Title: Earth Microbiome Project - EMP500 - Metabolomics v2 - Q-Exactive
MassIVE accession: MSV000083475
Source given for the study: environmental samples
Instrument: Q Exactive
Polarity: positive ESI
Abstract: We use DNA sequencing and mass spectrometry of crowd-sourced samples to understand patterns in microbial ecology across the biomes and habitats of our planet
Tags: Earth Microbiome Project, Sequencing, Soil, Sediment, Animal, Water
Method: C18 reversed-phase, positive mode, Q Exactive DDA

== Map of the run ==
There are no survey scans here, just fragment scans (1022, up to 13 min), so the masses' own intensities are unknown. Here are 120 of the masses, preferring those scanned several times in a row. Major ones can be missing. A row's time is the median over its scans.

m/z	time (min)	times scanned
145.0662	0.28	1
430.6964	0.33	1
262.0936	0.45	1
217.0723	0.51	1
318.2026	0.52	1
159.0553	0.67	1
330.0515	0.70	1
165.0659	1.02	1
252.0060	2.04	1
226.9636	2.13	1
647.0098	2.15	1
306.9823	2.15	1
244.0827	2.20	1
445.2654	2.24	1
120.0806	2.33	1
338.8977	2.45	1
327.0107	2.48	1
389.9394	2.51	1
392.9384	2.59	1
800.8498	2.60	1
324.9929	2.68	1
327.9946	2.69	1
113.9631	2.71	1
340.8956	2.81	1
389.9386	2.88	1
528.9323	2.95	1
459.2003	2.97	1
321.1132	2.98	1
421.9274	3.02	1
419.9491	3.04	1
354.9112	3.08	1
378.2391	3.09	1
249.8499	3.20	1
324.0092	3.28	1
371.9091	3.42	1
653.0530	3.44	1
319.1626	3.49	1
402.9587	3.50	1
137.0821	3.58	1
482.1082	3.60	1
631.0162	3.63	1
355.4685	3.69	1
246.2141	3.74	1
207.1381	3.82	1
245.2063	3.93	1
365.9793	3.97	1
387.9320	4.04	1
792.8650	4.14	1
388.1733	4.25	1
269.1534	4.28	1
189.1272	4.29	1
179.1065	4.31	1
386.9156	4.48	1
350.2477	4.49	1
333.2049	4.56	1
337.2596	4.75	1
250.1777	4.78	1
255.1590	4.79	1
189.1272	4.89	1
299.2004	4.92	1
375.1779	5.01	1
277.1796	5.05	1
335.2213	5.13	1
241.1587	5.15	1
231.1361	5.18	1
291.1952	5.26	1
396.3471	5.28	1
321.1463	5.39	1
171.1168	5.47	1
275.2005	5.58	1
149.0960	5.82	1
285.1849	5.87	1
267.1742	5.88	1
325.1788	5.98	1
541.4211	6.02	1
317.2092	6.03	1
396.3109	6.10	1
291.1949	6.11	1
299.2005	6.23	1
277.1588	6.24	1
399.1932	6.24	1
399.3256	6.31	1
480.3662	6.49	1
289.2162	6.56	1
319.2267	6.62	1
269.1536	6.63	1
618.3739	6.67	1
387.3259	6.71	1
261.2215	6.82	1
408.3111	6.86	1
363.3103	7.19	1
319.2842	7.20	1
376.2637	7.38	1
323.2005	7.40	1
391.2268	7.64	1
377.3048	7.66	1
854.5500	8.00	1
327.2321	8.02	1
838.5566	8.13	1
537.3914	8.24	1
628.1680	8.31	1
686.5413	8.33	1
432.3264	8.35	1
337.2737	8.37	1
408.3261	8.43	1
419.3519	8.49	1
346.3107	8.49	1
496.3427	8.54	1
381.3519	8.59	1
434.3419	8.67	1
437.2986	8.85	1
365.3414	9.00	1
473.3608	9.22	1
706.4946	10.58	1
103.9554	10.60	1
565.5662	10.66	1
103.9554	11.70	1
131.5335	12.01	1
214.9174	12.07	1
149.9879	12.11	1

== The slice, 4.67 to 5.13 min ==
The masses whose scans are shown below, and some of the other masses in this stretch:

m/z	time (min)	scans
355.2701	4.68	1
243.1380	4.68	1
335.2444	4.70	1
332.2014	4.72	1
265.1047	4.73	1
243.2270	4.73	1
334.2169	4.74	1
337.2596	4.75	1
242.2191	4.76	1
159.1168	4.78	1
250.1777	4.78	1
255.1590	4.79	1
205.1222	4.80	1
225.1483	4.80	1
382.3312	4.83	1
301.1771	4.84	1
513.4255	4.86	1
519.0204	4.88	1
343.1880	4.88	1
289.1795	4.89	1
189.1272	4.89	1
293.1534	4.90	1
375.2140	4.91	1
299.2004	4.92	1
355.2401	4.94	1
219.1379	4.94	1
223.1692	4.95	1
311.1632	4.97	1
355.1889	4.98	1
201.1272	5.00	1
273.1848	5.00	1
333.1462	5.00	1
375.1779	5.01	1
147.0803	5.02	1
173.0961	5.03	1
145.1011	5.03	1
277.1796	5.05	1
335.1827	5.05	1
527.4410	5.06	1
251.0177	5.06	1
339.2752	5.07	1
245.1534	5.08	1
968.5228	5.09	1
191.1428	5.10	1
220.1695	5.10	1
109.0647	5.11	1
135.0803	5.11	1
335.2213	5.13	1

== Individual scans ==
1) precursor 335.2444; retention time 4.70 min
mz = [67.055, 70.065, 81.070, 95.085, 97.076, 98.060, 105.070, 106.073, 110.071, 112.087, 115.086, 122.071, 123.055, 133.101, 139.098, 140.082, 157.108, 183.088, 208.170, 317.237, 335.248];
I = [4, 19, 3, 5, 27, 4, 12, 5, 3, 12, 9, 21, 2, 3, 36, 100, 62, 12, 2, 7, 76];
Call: Formula candidates: C18H31N4O2+, score 0.89. If right, neutral C18H30N4O2, [M+H]+. If C18H31N4O2+: assigned ions: 183.088 C7H11N4O2+, 157.108 C6H13N4O+, 140.082 C6H10N3O+, 139.098 C6H11N4+, 122.071 C6H8N3+, 115.086 C5H11N2O+, 112.087 C5H10N3+, 105.070 C8H9+, 98.060 C5H8NO+, 97.076 C5H9N2+, 95.085 C7H11+, 70.065 C4H8N+, 67.055 C5H7+.

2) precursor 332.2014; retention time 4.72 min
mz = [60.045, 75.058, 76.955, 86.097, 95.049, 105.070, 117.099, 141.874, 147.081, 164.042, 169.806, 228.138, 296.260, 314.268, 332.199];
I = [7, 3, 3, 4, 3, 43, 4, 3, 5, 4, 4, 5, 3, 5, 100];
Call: Tentative composition C23H26NO+.
Possible structures for C23H25NO [M+H]+ (probability): Cc1ccc(COc2ccc(CNCCc3ccccc3)cc2)cc1: 19%; Cc1cccc(COc2ccc(CNCCc3ccccc3)cc2)c1: 5%; 2-[1-phenyl-3-(1-phenylethylamino)propyl]phenol, CC(NCCC(c1ccccc1)c1ccccc1O)c1ccccc1: 5%; none of these: 71%
Fragment ions: 60.045 C2H6NO+; 86.097 C5H12N+; 95.049 C6H7O+; 105.070 C8H9+; 147.081 C10H11O+; 228.138 C15H18NO+; 332.199 precursor

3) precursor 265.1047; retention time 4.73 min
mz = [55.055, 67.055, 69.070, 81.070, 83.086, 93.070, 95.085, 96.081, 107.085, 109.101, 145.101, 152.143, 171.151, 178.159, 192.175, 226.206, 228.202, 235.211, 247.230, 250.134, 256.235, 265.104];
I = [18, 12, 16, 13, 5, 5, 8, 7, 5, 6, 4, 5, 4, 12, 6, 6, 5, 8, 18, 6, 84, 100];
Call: Tentative composition C12H18NaO5+. This scan alone may not settle the call.

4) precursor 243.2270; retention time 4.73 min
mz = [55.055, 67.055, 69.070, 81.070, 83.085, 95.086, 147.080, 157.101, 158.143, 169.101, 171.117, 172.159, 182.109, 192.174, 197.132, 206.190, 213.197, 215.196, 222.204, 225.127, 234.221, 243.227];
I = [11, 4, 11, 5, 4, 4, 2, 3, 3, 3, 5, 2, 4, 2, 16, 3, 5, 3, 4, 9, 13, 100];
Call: Neutral losses: C2H4 to 215.196.

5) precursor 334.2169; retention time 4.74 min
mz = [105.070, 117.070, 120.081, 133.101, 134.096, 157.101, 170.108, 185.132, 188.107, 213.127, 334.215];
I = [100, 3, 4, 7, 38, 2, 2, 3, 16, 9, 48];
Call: Ion formula C23H28NO+; adduct and structure open.
Fragment ions: 105.070 C8H9+; 133.101 C10H13+; 134.096 C9H12N+; 188.107 C12H14NO+; 213.127 C15H17O+; 334.215 precursor

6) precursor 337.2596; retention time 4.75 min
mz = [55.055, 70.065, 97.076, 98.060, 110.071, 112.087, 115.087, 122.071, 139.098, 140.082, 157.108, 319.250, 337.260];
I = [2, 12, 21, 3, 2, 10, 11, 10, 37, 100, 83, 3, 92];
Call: Tentative composition C18H33N4O2+.
Fragment ions: 70.065 C4H8N+; 97.076 C5H9N2+; 112.087 C5H10N3+; 115.087 C5H11N2O+; 122.071 C6H8N3+; 139.098 C6H11N4+; 140.082 C6H10N3O+; 157.108 C6H13N4O+; 337.260 precursor

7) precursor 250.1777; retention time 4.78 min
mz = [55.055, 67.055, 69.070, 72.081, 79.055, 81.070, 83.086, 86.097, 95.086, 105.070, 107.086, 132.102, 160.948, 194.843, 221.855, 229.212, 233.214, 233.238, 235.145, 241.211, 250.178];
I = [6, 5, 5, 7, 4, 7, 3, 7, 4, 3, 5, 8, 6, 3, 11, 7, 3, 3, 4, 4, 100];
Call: Ion C13H25NNaO2+, likely [M+Na]+ of C13H25NO2; structure open. Another ion of the same compound would help confirm this.
Fragment ions: 55.055 C4H7+; 67.055 C5H7+; 69.070 C5H9+; 72.081 C4H10N+; 79.055 C6H7+; 81.070 C6H9+; 83.086 C6H11+; 86.097 C5H12N+; 95.086 C7H11+; 105.070 C8H9+; 107.086 C8H11+; 132.102 C6H14NO2+; 250.178 precursor

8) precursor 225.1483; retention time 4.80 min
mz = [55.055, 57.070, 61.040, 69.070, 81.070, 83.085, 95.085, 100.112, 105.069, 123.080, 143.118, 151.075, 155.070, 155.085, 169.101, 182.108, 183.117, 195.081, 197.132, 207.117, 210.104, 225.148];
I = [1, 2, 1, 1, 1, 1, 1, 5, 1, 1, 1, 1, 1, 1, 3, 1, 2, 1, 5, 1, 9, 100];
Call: Ion formula C13H21O3+; adduct and structure open. This scan alone may not settle the call.

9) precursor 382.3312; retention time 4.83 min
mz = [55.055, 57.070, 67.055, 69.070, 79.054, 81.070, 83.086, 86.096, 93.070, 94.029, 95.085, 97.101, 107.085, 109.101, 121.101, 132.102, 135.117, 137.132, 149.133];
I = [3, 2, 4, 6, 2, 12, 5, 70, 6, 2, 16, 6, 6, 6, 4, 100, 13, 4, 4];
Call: Ion C23H44NO3+, likely [M+H]+ of C23H43NO3; structure open.
Fragment ions: 69.070 C5H9+; 81.070 C6H9+; 83.086 C6H11+; 86.096 C5H12N+; 93.070 C7H9+; 95.085 C7H11+; 97.101 C7H13+; 107.085 C8H11+; 109.101 C8H13+; 132.102 C6H14NO2+; 135.117 C10H15+

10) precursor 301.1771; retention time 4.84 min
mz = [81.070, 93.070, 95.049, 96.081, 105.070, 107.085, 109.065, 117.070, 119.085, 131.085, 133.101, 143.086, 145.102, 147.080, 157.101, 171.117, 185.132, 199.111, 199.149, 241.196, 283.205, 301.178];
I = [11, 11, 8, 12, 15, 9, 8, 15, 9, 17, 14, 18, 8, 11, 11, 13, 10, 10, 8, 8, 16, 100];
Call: Tentative composition C17H26NaO3+. This scan alone may not settle the call.
Fragment ions: 81.070 C6H9+; 93.070 C7H9+; 95.049 C6H7O+; 105.070 C8H9+; 107.085 C8H11+; 109.065 C7H9O+; 117.070 C9H9+; 119.085 C9H11+; 131.085 C10H11+; 133.101 C10H13+; 143.086 C11H11+; 145.102 C11H13+; 147.080 C10H11O+; 157.101 C12H13+; 171.117 C13H15+; 185.132 C14H17+; 199.111 C14H15O+; 199.149 C15H19+; 301.178 precursor

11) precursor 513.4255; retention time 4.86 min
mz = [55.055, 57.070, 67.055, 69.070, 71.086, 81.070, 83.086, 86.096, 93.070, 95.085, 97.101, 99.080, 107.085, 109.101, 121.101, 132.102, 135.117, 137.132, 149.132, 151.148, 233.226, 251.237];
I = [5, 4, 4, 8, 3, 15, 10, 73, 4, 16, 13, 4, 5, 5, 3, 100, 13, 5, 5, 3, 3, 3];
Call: Ion formula C29H57N2O5+; adduct and structure open.
Fragment ions: 55.055 C4H7+; 57.070 C4H9+; 69.070 C5H9+; 81.070 C6H9+; 83.086 C6H11+; 86.096 C5H12N+; 95.085 C7H11+; 97.101 C7H13+; 107.085 C8H11+; 109.101 C8H13+; 132.102 C6H14NO2+; 135.117 C10H15+; 137.132 C10H17+; 149.132 C11H17+

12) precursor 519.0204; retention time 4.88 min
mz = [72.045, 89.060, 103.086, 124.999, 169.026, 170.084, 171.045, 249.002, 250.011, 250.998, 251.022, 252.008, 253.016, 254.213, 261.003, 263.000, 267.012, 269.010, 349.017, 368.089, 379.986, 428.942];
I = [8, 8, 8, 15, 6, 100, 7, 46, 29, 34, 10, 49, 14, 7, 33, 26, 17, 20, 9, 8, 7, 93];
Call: Low-mass fragments fit 103.086 C4H11N2O+, 89.060 C4H9O2+, 72.045 C3H6NO+.

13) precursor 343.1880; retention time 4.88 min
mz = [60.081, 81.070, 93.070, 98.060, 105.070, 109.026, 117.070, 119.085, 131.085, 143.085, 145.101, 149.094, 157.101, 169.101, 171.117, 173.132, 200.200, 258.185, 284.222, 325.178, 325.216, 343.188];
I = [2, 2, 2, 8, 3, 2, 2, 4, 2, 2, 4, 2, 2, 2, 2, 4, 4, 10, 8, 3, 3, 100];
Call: Ion C19H28NaO4+, likely [M+Na]+ of C19H28O4; structure open. Another ion of the same compound would help confirm this.
Fragment ions: 81.070 C6H9+; 93.070 C7H9+; 105.070 C8H9+; 109.026 C4H6NaO2+; 117.070 C9H9+; 119.085 C9H11+; 131.085 C10H11+; 143.085 C11H11+; 145.101 C11H13+; 149.094 C8H14NaO+; 157.101 C12H13+; 169.101 C13H13+; 171.117 C13H15+; 173.132 C13H17+; 325.178 C19H26NaO3+ (H2O lost); 343.188 precursor

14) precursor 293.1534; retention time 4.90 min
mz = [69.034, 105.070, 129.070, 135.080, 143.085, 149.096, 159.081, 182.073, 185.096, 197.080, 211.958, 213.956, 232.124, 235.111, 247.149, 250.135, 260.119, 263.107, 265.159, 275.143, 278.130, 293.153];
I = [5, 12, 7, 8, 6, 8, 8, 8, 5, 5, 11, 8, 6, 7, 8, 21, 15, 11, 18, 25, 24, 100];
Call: Tentative composition C20H21O2+.
Fragment ions: 69.034 C4H5O+; 105.070 C8H9+; 129.070 C10H9+; 135.080 C9H11O+; 143.085 C11H11+; 149.096 C10H13O+; 159.081 C11H11O+; 182.073 C13H10O+•; 185.096 C13H13O+; 232.124 C18H16+•; 235.111 C17H15O+ (C3H6O lost); 247.149 C19H19+ (CH2O2 lost); 250.135 C18H18O+•; 260.119 C19H16O+•; 263.107 C18H15O2+ (C2H6 lost); 265.159 C19H21O+ (CO lost); 275.143 C20H19O+ (H2O lost); 278.130 C19H18O2+•; 293.153 precursor

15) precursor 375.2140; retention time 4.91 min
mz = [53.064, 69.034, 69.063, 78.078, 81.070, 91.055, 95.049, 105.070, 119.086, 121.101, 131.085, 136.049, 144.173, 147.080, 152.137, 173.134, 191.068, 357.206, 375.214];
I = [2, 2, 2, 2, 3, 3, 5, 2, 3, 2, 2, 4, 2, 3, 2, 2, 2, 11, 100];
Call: Ion formula C20H32NaO5+; adduct and structure open.
Fragment ions: 69.034 C4H5O+; 81.070 C6H9+; 91.055 C7H7+; 95.049 C6H7O+; 105.070 C8H9+; 119.086 C9H11+; 121.101 C9H13+; 131.085 C10H11+; 147.080 C10H11O+; 191.068 C9H12NaO3+; 375.214 precursor

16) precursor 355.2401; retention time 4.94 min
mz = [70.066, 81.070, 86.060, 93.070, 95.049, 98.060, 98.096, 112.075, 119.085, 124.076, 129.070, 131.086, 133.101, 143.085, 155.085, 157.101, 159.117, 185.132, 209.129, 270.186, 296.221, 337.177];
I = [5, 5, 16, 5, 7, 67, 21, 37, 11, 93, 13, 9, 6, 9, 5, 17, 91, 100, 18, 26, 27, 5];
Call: Low-mass fragments fit 159.117 C12H15+, 157.101 C12H13+, 143.085 C11H11+, 133.101 C10H13+, 131.086 C10H11+, 129.070 C10H9+, 124.076 C7H10NO+, 119.085 C9H11+, 112.075 C6H10NO+, 98.096 C6H12N+, 98.060 C5H8NO+, 95.049 C6H7O+, 93.070 C7H9+, 86.060 C4H8NO+, 81.070 C6H9+, 70.066 C4H8N+.

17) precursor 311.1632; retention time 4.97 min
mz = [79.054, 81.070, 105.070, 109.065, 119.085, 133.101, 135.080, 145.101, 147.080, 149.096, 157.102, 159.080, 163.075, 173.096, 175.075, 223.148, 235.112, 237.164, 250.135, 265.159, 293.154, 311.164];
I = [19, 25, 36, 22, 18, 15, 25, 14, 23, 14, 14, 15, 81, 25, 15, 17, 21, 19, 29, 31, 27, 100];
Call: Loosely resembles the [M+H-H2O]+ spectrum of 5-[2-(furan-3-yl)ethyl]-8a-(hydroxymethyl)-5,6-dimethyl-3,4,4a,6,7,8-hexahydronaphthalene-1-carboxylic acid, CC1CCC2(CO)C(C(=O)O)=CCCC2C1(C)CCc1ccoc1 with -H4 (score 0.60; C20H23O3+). Neutral losses: C2H2O3 to 237.164. Low-mass fragments fit 149.096 C10H13O+, 145.101 C11H13+, 135.080 C9H11O+, 133.101 C10H13+, 119.085 C9H11+, 109.065 C7H9O+, 105.070 C8H9+, 81.070 C6H9+, 79.054 C6H7+.

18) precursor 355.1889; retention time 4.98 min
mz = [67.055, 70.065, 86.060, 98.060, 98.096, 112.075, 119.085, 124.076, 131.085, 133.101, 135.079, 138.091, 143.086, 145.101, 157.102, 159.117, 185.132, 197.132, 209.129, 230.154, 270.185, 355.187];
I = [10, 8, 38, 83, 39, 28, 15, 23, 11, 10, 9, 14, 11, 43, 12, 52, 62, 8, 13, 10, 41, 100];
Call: Tentative composition C20H28NaO4+. This scan alone may not settle the call.

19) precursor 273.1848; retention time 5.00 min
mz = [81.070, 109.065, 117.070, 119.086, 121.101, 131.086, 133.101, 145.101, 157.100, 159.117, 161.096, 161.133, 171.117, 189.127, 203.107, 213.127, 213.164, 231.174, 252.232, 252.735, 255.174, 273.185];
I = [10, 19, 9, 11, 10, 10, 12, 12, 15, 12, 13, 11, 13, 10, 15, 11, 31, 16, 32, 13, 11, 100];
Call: Ion formula C18H25O2+; adduct and structure open.
Fragment ions: 81.070 C6H9+; 109.065 C7H9O+; 117.070 C9H9+; 119.086 C9H11+; 121.101 C9H13+; 131.086 C10H11+; 133.101 C10H13+; 145.101 C11H13+; 157.100 C12H13+; 159.117 C12H15+; 161.096 C11H13O+; 161.133 C12H17+; 171.117 C13H15+; 189.127 C13H17O+ (C5H8O lost); 203.107 C13H15O2+ (C5H10 lost); 213.127 C15H17O+ (C3H8O lost); 213.164 C16H21+ (C2H4O2 lost); 231.174 C16H23O+ (C2H2O lost); 255.174 C18H23O+ (H2O lost); 273.185 precursor

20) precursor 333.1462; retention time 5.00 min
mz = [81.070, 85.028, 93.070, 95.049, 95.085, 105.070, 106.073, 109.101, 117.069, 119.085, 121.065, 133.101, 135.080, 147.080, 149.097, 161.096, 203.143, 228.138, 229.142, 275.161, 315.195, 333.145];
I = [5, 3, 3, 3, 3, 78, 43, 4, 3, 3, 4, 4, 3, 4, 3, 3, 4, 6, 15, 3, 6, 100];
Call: Low-mass fragments fit 121.065 C8H9O+, 105.070 C8H9+, 81.070 C6H9+.

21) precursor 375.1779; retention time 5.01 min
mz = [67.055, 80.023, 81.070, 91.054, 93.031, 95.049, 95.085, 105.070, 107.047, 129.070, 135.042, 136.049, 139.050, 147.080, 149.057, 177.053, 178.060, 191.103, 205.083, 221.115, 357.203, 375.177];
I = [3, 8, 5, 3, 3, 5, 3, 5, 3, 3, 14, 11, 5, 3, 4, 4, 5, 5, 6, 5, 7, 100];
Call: Ion C19H28NaO6+, likely [M+Na]+ of C19H28O6; structure open.
Fragment ions: 67.055 C5H7+; 81.070 C6H9+; 91.054 C7H7+; 93.031 C4H6NaO+; 95.049 C6H7O+; 95.085 C7H11+; 105.070 C8H9+; 107.047 C5H8NaO+; 129.070 C10H9+; 135.042 C6H8NaO2+; 147.080 C10H11O+; 149.057 C7H10NaO2+; 177.053 C8H10NaO3+; 191.103 C10H16NaO2+; 205.083 C10H14NaO3+; 221.115 C11H18NaO3+; 375.177 precursor

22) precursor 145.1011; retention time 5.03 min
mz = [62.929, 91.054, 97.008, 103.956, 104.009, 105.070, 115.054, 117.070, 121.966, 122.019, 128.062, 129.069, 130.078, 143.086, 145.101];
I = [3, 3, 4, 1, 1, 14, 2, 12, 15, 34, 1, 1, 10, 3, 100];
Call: Ion formula C11H13+; adduct and structure open.

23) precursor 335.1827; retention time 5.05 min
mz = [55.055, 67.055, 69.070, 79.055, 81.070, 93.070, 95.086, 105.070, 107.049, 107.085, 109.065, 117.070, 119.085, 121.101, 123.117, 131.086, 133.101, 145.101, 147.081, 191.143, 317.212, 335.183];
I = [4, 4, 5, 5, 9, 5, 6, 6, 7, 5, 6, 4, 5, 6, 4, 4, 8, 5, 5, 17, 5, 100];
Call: Tentative composition C17H28NaO5+. Another ion of the same compound would help confirm this.
Fragment ions: 55.055 C4H7+; 67.055 C5H7+; 69.070 C5H9+; 79.055 C6H7+; 81.070 C6H9+; 93.070 C7H9+; 95.086 C7H11+; 105.070 C8H9+; 107.049 C7H7O+; 107.085 C8H11+; 109.065 C7H9O+; 117.070 C9H9+; 119.085 C9H11+; 121.101 C9H13+; 123.117 C9H15+; 131.086 C10H11+; 133.101 C10H13+; 145.101 C11H13+; 147.081 C10H11O+; 191.143 C13H19O+; 335.183 precursor

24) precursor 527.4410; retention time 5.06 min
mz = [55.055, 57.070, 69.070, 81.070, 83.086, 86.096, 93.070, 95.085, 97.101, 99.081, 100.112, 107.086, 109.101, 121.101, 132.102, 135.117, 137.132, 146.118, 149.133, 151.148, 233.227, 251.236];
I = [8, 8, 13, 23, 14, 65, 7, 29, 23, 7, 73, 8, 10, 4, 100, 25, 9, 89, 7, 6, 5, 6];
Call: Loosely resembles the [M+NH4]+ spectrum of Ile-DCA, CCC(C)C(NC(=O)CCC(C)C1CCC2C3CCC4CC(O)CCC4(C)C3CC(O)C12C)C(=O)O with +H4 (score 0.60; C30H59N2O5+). Formula candidates: C30H59N2O5+, score 0.51. If C30H59N2O5+: peaks explained: 251.236 C17H31O+, 233.227 C17H29+, 151.148 C11H19+, 149.133 C11H17+, 146.118 C7H16NO2+, 137.132 C10H17+, 135.117 C10H15+, 132.102 C6H14NO2+, 121.101 C9H13+, 109.101 C8H13+, 107.086 C8H11+, 100.112 C6H14N+, 99.081 C6H11O+, 97.101 C7H13+, 95.085 C7H11+, 93.070 C7H9+, 86.096 C5H12N+, 83.086 C6H11+, 81.070 C6H9+, 69.070 C5H9+, 57.070 C4H9+, 55.055 C4H7+.

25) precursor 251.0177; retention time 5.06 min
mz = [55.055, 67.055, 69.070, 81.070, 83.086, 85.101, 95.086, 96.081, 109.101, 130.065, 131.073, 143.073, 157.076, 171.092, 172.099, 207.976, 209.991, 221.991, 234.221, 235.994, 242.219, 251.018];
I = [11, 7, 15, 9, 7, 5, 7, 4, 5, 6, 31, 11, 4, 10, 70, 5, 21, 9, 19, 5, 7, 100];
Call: Tentative composition C11H12BrN2+.
Possible structures for C11H13BrN2O [M+H-H2O]+ (probability): 1-(6-bromo-1H-indol-3-yl)-2-(methylamino)ethanol, CNCC(O)c1c[nH]c2cc(Br)ccc12 (in silico): 6%; 1-(5-bromo-1H-indol-3-yl)-2-(methylamino)ethanol, CNCC(O)c1c[nH]c2ccc(Br)cc12 (in silico): 4%; none of these: 90%
Fragment ions: 55.055 C4H7+; 67.055 C5H7+; 69.070 C5H9+; 81.070 C6H9+; 95.086 C7H11+; 96.081 C6H10N+; 130.065 C9H8N+; 131.073 C9H9N+•; 143.073 C10H9N+•; 157.076 C10H9N2+ (CH3Br lost); 171.092 C11H11N2+ (HBr lost); 172.099 C11H12N2+•; 207.976 C9H7BrN+ (C2H5N lost); 209.991 C9H9BrN+ (C2H3N lost); 221.991 C10H9BrN+ (CH3N lost); 251.018 precursor

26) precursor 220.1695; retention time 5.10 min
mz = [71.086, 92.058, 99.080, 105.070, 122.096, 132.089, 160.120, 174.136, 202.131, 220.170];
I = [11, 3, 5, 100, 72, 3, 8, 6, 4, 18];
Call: Ion C14H22NO+, likely [M+H]+ of C14H21NO; structure open.
Possible structures for C14H21NO [M+H]+ (probability): 3-methyl-N-(2-phenylethyl)pentanamide, CCC(C)CC(=O)NCCc1ccccc1: 13%; Phenylethylamide 219.2, CCCCCC(=O)NCCc1ccccc1: 9%; none of these: 78%
Fragment ions: 71.086 C5H11+; 99.080 C6H11O+; 105.070 C8H9+; 122.096 C8H12N+ (C6H10O lost); 220.170 precursor

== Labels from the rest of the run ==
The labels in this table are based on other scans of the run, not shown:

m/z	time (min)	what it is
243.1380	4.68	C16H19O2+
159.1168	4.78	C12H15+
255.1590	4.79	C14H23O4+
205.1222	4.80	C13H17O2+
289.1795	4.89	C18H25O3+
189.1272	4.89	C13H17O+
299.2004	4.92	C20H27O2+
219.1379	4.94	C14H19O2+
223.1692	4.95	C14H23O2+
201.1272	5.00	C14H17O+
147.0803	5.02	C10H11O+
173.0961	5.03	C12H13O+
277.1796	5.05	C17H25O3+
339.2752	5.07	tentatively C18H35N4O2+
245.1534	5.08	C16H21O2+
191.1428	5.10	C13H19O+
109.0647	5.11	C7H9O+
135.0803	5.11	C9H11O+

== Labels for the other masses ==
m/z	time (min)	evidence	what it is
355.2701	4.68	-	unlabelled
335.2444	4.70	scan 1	unlabelled
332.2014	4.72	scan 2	tentatively C23H26NO+
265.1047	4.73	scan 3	tentatively C12H18NaO5+
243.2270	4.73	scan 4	unlabelled
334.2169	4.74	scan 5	C23H28NO+
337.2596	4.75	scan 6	tentatively C18H33N4O2+
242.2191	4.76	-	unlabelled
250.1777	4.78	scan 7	probably C13H25NO2 [M+Na]+
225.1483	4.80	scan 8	probably C13H21O3+
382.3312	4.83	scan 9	probably C23H43NO3 [M+H]+
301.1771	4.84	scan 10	tentatively C17H26NaO3+
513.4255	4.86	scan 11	C29H57N2O5+
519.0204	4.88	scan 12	unlabelled
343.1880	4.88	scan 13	probably C19H28O4 [M+Na]+
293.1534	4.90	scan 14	tentatively C20H21O2+
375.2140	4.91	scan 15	C20H32NaO5+
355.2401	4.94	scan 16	unlabelled
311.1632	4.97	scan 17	unlabelled
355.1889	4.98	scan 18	tentatively C20H28NaO4+
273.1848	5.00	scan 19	C18H25O2+
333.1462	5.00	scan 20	unlabelled
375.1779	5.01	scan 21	probably C19H28O6 [M+Na]+
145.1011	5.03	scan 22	probably C11H13+
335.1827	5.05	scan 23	tentatively C17H28NaO5+
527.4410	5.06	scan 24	unlabelled
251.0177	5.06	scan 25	tentatively C11H12BrN2+
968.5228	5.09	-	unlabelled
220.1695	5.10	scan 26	probably C14H21NO [M+H]+
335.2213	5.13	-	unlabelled